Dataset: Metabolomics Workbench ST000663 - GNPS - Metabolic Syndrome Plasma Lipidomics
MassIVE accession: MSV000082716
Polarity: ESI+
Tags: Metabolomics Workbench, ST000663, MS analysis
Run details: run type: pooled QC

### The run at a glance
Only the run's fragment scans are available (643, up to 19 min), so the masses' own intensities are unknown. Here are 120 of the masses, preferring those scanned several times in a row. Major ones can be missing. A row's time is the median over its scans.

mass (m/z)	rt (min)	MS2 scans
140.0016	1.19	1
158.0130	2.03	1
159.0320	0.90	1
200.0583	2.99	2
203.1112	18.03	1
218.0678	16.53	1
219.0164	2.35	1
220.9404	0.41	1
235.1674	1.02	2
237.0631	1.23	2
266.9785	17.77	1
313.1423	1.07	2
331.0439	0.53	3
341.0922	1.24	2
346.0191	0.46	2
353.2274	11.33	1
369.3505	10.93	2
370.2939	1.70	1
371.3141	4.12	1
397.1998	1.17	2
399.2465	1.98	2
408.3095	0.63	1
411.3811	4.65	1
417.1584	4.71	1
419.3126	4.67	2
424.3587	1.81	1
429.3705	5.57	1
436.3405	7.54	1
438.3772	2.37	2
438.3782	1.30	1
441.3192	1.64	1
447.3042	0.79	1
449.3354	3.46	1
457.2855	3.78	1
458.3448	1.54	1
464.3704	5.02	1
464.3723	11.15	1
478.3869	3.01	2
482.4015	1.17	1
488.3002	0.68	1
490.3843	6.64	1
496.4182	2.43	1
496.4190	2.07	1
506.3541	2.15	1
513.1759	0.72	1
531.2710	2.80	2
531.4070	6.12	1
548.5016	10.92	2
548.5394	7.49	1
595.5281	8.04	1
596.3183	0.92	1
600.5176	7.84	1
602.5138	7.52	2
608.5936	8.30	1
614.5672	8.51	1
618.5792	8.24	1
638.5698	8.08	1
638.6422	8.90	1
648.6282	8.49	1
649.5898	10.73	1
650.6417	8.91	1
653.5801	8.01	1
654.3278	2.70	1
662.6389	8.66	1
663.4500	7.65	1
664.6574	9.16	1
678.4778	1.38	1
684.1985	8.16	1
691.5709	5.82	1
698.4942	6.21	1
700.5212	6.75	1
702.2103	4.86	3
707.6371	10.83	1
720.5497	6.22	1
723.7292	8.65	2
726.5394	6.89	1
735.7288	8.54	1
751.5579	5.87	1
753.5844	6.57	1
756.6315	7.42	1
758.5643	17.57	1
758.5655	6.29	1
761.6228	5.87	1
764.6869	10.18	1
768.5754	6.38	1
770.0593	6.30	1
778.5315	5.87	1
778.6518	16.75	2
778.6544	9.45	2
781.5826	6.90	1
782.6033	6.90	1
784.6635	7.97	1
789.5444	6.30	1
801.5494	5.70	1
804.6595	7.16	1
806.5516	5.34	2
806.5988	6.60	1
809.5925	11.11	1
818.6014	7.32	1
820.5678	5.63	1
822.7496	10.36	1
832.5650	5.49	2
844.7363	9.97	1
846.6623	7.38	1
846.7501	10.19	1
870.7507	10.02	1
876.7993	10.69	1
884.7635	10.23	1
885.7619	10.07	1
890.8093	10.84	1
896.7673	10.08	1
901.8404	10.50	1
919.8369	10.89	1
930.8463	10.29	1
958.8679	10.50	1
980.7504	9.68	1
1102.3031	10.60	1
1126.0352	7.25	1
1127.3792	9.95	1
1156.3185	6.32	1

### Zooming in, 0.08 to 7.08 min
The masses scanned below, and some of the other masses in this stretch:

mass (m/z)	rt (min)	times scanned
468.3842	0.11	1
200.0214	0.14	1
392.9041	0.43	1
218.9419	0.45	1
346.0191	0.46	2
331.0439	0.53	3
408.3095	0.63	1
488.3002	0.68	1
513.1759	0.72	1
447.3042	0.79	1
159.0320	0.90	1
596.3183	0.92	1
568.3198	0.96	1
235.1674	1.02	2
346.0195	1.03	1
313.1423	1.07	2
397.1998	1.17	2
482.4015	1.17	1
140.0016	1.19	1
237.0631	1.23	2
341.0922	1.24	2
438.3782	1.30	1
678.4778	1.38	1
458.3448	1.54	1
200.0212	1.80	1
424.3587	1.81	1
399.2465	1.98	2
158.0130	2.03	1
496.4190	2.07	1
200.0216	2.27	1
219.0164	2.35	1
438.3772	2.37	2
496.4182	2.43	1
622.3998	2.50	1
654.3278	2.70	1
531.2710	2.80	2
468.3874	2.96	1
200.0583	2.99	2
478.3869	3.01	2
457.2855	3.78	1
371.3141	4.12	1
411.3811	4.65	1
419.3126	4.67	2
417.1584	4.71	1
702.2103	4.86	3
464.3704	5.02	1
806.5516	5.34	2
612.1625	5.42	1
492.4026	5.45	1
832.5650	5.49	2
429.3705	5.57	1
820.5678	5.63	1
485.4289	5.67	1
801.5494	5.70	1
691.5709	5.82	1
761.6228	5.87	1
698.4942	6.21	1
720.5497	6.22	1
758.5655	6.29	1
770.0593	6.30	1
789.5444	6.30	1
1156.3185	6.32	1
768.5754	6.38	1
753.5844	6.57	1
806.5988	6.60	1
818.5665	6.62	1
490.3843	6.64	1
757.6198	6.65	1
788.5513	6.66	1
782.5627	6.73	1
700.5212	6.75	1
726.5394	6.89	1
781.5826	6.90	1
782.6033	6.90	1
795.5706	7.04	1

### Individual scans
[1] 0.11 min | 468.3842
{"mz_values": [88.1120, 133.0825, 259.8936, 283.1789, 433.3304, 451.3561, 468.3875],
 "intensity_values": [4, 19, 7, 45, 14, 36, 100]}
Best ion formula, uncertain: C24H54NO7+. This scan alone may not settle the call.

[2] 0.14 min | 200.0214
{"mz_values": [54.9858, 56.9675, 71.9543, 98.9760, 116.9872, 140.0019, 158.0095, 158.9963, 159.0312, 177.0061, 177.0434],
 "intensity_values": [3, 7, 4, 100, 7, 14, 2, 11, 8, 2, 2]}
Probably not a sample metabolite as such: calcium adduct ion, CaC6H10NO4+.

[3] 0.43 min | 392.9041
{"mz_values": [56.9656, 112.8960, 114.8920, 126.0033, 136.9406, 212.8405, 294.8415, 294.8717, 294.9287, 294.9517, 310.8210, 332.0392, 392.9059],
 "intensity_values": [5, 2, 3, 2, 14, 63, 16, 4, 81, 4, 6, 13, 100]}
Reads as inorganic or metal-containing ion.

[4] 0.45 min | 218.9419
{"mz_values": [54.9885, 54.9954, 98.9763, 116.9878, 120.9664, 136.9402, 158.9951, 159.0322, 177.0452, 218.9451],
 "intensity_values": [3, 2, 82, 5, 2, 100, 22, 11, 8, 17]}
Reads as inorganic or metal-containing ion.

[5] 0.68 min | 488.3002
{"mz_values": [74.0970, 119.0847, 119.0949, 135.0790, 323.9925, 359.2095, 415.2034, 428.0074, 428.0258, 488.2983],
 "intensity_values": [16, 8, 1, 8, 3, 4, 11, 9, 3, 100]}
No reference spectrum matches. No formula scored well. By mass alone: 119.0847 C9H11+, 74.0970 C4H12N+.

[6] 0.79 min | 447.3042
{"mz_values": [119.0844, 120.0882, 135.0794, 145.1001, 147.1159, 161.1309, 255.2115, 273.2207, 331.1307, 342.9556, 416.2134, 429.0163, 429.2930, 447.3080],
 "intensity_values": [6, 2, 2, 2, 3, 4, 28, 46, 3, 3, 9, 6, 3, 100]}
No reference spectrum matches. Formula candidates: C22H43N2O7+ 0.55. If right, neutral C22H42N2O7, [M+H]+. Under C22H43N2O7+: fragment formulas: 429.2930 C22H41N2O6+, 273.2207 C19H29O+, 255.2115 C19H27+, 147.1159 C11H15+, 145.1001 C11H13+, 135.0794 C9H11O+, 119.0844 C9H11+.

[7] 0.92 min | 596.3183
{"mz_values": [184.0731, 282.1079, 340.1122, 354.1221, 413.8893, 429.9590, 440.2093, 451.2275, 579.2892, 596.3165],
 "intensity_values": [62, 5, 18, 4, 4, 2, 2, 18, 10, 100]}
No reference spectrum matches. No formula scored well.

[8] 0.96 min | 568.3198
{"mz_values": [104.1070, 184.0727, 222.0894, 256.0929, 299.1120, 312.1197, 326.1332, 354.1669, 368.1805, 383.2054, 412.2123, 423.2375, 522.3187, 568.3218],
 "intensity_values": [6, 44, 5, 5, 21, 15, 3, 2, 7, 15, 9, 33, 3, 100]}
A weak lead: PC 18:1;O2, C26H50NO10P, [M+H]+.
Annotated peaks:
m/z 104.1070 C5H14NO+
m/z 184.0727 C5H15NO4P+
m/z 256.0929 C8H19NO6P+
m/z 299.1120 C14H19O7+
m/z 312.1197 C11H23NO7P+
m/z 354.1669 C14H29NO7P+
m/z 368.1805 C15H31NO7P+
m/z 423.2375 C23H35O7+
m/z 522.3187 C25H49NO8P+
m/z 568.3218 C26H51NO10P+ precursor

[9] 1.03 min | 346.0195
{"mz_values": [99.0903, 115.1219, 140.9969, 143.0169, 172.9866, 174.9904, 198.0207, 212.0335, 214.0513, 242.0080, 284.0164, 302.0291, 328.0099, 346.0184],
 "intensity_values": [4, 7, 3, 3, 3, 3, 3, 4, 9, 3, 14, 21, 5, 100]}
Reads as metal adduct ion.

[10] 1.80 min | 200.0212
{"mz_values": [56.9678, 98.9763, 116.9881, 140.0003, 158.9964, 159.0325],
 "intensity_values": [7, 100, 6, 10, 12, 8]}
Probably not a sample metabolite as such: calcium adduct ion, CaC6H10NO4+.

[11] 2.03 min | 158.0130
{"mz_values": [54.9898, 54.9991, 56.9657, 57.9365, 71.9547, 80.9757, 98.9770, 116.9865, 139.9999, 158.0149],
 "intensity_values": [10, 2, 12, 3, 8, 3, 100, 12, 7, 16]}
Reads as inorganic or metal-containing ion.

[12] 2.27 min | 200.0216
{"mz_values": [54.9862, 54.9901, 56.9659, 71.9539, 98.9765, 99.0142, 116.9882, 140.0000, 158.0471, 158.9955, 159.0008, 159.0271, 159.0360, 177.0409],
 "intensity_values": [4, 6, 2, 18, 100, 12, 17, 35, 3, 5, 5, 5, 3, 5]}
Probably not a sample metabolite as such: calcium adduct ion, CaC6H10NO4+.

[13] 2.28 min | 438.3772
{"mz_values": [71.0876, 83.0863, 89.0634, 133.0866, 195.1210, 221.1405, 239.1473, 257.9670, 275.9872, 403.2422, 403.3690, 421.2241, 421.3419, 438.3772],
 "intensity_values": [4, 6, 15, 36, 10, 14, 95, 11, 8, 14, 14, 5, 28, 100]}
Ion C23H52NO6+, likely [M+NH4]+ of C23H48O6; structure open. Class: Organooxygen compounds. This scan alone may not settle the call.
Annotated peaks:
m/z 83.0863 C6H11+
m/z 239.1473 C10H23O6+
m/z 438.3772 C23H52NO6+ precursor
Ranked candidates for C23H48O6 [M+NH4]+:
2-[2-[2-[2-(2-tridecoxyethoxy)ethoxy]ethoxy]ethoxy]ethanol, CCCCCCCCCCCCCOCCOCCOCCOCCOCCO: 0.34
not listed: 0.66

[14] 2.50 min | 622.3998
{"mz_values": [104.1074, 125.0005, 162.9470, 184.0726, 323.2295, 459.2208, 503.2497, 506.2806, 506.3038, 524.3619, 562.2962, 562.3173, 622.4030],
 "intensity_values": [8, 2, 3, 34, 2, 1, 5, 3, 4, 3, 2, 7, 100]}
Ion C31H61NO9P+, likely [M+H]+ of C31H60NO9P; structure open.
Annotated peaks:
m/z 104.1074 C5H14NO+
m/z 125.0005 C2H6O4P+
m/z 184.0726 C5H15NO4P+
m/z 506.3038 C28H45NO5P+
m/z 622.4030 C31H61NO9P+ precursor

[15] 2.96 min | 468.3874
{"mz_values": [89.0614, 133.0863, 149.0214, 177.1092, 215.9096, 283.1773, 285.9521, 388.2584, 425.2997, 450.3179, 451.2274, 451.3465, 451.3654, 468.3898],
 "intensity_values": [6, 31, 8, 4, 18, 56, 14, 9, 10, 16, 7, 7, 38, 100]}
Best ion formula, uncertain: C24H54NO7+. This scan alone may not settle the call.

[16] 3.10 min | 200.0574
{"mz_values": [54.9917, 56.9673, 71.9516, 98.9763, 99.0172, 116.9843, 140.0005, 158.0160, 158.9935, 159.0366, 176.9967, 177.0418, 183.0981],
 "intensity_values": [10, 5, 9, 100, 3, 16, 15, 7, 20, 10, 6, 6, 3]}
Probably not a sample metabolite as such: calcium adduct ion, CaC7H14NO3+.

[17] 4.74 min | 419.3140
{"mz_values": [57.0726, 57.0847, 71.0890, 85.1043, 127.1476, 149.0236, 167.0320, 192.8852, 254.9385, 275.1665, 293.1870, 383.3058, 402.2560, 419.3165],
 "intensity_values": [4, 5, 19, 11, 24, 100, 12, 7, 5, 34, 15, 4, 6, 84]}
Ion C26H43O4+, likely [M+H]+ of C26H42O4; structure open. Class: Benzene and substituted derivatives. This scan alone may not settle the call.
Annotated peaks:
m/z 127.1476 C9H19+
m/z 149.0236 C8H5O3+
m/z 419.3165 C26H43O4+ precursor
Ranked candidates for C26H42O4 [M+H]+:
Diisononyl phthalate, CC(C)CCCCCCOC(=O)c1ccccc1C(=O)OCCCCCCC(C)C: 0.08
Octyl decyl phthalate, CCCCCCCCCCOC(=O)c1ccccc1C(=O)OCCCCCCCC: 0.04
Maxacalcitol, C=C1C(=CC=C2CCCC3(C)C2CCC3C(C)OCCC(C)(C)O)CC(O)CC1O: 0.04
Bis(3,5,5-trimethylhexyl) phthalate, CC(CCOC(=O)c1ccccc1C(=O)OCCC(C)CC(C)(C)C)CC(C)(C)C: 0.03
not listed: 0.81

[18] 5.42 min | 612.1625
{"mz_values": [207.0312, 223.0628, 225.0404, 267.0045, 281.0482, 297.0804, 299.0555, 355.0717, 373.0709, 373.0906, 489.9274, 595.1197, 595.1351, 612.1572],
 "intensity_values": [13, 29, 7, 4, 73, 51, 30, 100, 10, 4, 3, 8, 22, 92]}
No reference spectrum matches. Formula candidates: C29H30N3O10S+ 0.16. Neutral losses: NH3 to 595.1351.

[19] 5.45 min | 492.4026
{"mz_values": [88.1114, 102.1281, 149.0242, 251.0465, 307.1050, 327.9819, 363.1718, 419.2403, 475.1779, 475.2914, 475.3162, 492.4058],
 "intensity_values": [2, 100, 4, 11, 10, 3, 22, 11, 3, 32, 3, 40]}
Best ion formula, uncertain: C30H54NO4+. The call may need more than this one scan.

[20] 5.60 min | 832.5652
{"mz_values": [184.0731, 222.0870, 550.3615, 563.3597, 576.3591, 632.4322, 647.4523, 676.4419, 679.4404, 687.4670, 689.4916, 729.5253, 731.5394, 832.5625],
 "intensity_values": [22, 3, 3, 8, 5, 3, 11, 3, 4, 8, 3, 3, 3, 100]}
Best ion formula, uncertain: C44H83NO11P+.
Annotated peaks:
m/z 184.0731 C5H15NO4P+
m/z 222.0870 C12H14O4+•
m/z 832.5625 C44H83NO11P+ precursor
Ranked candidates for C44H82NO11P [M+H]+:
p-isopgf2-pc, CCCCCCCCCCCCCCCC(=O)OCC(COP(=O)([O-])OCC[N+](C)(C)C)OC(=O)CCCC=CCC1C(O)CC(O)C1C=CC(O)CCCCC: 0.20
not listed: 0.80

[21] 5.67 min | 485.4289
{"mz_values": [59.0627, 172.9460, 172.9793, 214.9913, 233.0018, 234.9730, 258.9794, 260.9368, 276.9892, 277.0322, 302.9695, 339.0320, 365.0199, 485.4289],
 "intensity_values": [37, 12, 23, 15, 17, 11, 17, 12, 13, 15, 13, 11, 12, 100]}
Best ion formula, uncertain: C28H57N2O4+. This ion alone may not settle the call. Much of the strong signal is not assigned to this ion.

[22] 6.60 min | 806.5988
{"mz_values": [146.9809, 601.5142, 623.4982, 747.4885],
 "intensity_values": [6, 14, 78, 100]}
Best ion formula, uncertain: C45H86NNaO7P+. This ion alone may not settle the call.

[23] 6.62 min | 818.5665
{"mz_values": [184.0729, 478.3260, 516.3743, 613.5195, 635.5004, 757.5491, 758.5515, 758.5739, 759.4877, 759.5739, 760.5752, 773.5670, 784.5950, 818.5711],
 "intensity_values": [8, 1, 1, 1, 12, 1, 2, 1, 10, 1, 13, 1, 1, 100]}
Best ion formula, uncertain: C45H82NNaO8P+.
Annotated peaks:
m/z 516.3743 C26H56NNaO5P+
m/z 613.5195 C40H69O4+
m/z 757.5491 C44H79NaO6P+
m/z 759.4877 C42H73NaO8P+
m/z 818.5711 C45H82NNaO8P+ precursor

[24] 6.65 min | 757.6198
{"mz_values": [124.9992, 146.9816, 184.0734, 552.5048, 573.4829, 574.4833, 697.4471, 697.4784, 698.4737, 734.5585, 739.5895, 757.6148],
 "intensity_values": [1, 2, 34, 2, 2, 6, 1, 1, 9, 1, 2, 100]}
Lipid SM 38:2;O2 (C43H85N2O6P, [M+H]+); chains and positions are not fixed.
Annotated peaks:
m/z 184.0734 C5H15NO4P+
m/z 757.6148 C43H86N2O6P+ precursor

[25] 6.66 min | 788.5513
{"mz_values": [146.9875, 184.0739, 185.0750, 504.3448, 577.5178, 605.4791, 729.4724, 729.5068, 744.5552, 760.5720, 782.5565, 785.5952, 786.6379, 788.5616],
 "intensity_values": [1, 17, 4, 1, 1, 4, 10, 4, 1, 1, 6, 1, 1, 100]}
ether phosphatidylcholine; PC O-38:8; C46H78NO7P; [M+H]+.
Annotated peaks:
m/z 184.0739 C5H15NO4P+
m/z 504.3448 C26H51NO6P+
m/z 577.5178 C37H69O4+
m/z 729.5068 C43H72NO6P+•
m/z 788.5616 C46H79NO7P+ precursor

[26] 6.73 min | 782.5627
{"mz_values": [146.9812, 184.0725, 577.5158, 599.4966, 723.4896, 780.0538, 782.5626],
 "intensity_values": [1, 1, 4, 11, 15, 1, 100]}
Lipid PC 34:1 (C42H82NO8P, [M+Na]+); chains and positions are not fixed.
Annotated peaks:
m/z 146.9812 C2H5NaO4P+
m/z 723.4896 C39H73NaO8P+
m/z 782.5626 C42H82NNaO8P+ precursor

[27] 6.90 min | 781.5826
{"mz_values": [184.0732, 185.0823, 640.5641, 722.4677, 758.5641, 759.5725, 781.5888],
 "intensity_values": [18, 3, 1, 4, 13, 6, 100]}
Best ion formula, uncertain: C44H82N2O7P+.

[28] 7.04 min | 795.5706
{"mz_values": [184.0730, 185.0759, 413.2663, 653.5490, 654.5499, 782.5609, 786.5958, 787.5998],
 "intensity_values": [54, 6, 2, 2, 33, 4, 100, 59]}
Best ion formula, uncertain: C45H81NO8P+. The selected precursor is its M+1 isotope peak.

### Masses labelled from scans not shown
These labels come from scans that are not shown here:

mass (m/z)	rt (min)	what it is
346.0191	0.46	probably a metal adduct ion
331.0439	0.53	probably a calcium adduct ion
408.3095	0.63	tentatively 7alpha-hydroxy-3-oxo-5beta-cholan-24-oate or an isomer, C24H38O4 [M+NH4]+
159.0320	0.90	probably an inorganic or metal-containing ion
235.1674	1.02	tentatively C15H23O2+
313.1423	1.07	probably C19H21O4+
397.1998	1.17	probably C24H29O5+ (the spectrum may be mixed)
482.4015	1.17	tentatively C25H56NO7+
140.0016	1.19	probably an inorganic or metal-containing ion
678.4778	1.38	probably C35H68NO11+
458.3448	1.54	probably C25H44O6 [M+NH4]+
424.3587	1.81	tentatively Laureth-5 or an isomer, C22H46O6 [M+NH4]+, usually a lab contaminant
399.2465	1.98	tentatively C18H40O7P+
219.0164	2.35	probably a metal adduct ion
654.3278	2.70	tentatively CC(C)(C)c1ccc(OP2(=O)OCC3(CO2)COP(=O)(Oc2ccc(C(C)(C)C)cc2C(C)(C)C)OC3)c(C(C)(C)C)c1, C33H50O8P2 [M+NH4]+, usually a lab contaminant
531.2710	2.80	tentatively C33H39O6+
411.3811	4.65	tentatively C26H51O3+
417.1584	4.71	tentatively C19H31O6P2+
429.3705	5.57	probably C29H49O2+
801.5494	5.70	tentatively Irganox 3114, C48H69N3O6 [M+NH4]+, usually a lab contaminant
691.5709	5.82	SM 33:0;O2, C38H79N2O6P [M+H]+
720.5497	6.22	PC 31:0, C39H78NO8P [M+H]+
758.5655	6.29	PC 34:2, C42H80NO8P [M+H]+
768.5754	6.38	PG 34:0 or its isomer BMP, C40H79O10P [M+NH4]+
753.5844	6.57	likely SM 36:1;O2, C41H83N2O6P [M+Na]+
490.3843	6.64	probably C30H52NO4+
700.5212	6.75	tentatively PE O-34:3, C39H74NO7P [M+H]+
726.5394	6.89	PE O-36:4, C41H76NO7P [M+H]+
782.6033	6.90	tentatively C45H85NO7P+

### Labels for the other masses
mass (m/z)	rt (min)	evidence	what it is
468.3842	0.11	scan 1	tentatively C24H54NO7+
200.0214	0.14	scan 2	probably a calcium adduct ion
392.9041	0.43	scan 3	probably an inorganic or metal-containing ion
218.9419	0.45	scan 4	probably an inorganic or metal-containing ion
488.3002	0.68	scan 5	no label
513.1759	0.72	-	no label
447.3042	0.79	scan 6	no label
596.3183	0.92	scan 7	no label
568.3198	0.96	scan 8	tentatively PC 18:1;O2, C26H50NO10P [M+H]+
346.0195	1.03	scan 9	probably a metal adduct ion
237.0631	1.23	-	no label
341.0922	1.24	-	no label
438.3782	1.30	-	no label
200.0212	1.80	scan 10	probably a calcium adduct ion
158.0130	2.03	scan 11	probably an inorganic or metal-containing ion
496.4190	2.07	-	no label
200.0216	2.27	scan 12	probably a calcium adduct ion
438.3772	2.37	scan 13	probably C23H48O6 [M+NH4]+
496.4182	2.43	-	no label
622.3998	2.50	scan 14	probably C31H60NO9P [M+H]+
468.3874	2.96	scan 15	tentatively C24H54NO7+
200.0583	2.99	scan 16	probably a calcium adduct ion
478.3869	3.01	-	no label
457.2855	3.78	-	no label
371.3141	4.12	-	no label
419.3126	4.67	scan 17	probably C26H42O4 [M+H]+
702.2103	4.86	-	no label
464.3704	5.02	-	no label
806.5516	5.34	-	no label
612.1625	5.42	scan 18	no label
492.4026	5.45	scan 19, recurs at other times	tentatively C30H54NO4+ (perhaps background, or a peak's tail)
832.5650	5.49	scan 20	tentatively C44H83NO11P+
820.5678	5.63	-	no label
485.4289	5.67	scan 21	tentatively C28H57N2O4+ (the spectrum may be mixed)
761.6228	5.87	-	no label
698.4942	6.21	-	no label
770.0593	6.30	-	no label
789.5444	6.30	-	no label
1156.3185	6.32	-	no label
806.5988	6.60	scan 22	tentatively C45H86NNaO7P+
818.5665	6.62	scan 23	tentatively C45H82NNaO8P+
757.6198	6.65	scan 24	SM 38:2;O2, C43H85N2O6P [M+H]+
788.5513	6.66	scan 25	PC O-38:8, C46H78NO7P [M+H]+
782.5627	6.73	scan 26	PC 34:1, C42H82NO8P [M+Na]+
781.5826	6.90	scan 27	tentatively C44H82N2O7P+
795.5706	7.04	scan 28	perhaps an isotope peak of C45H81NO8P+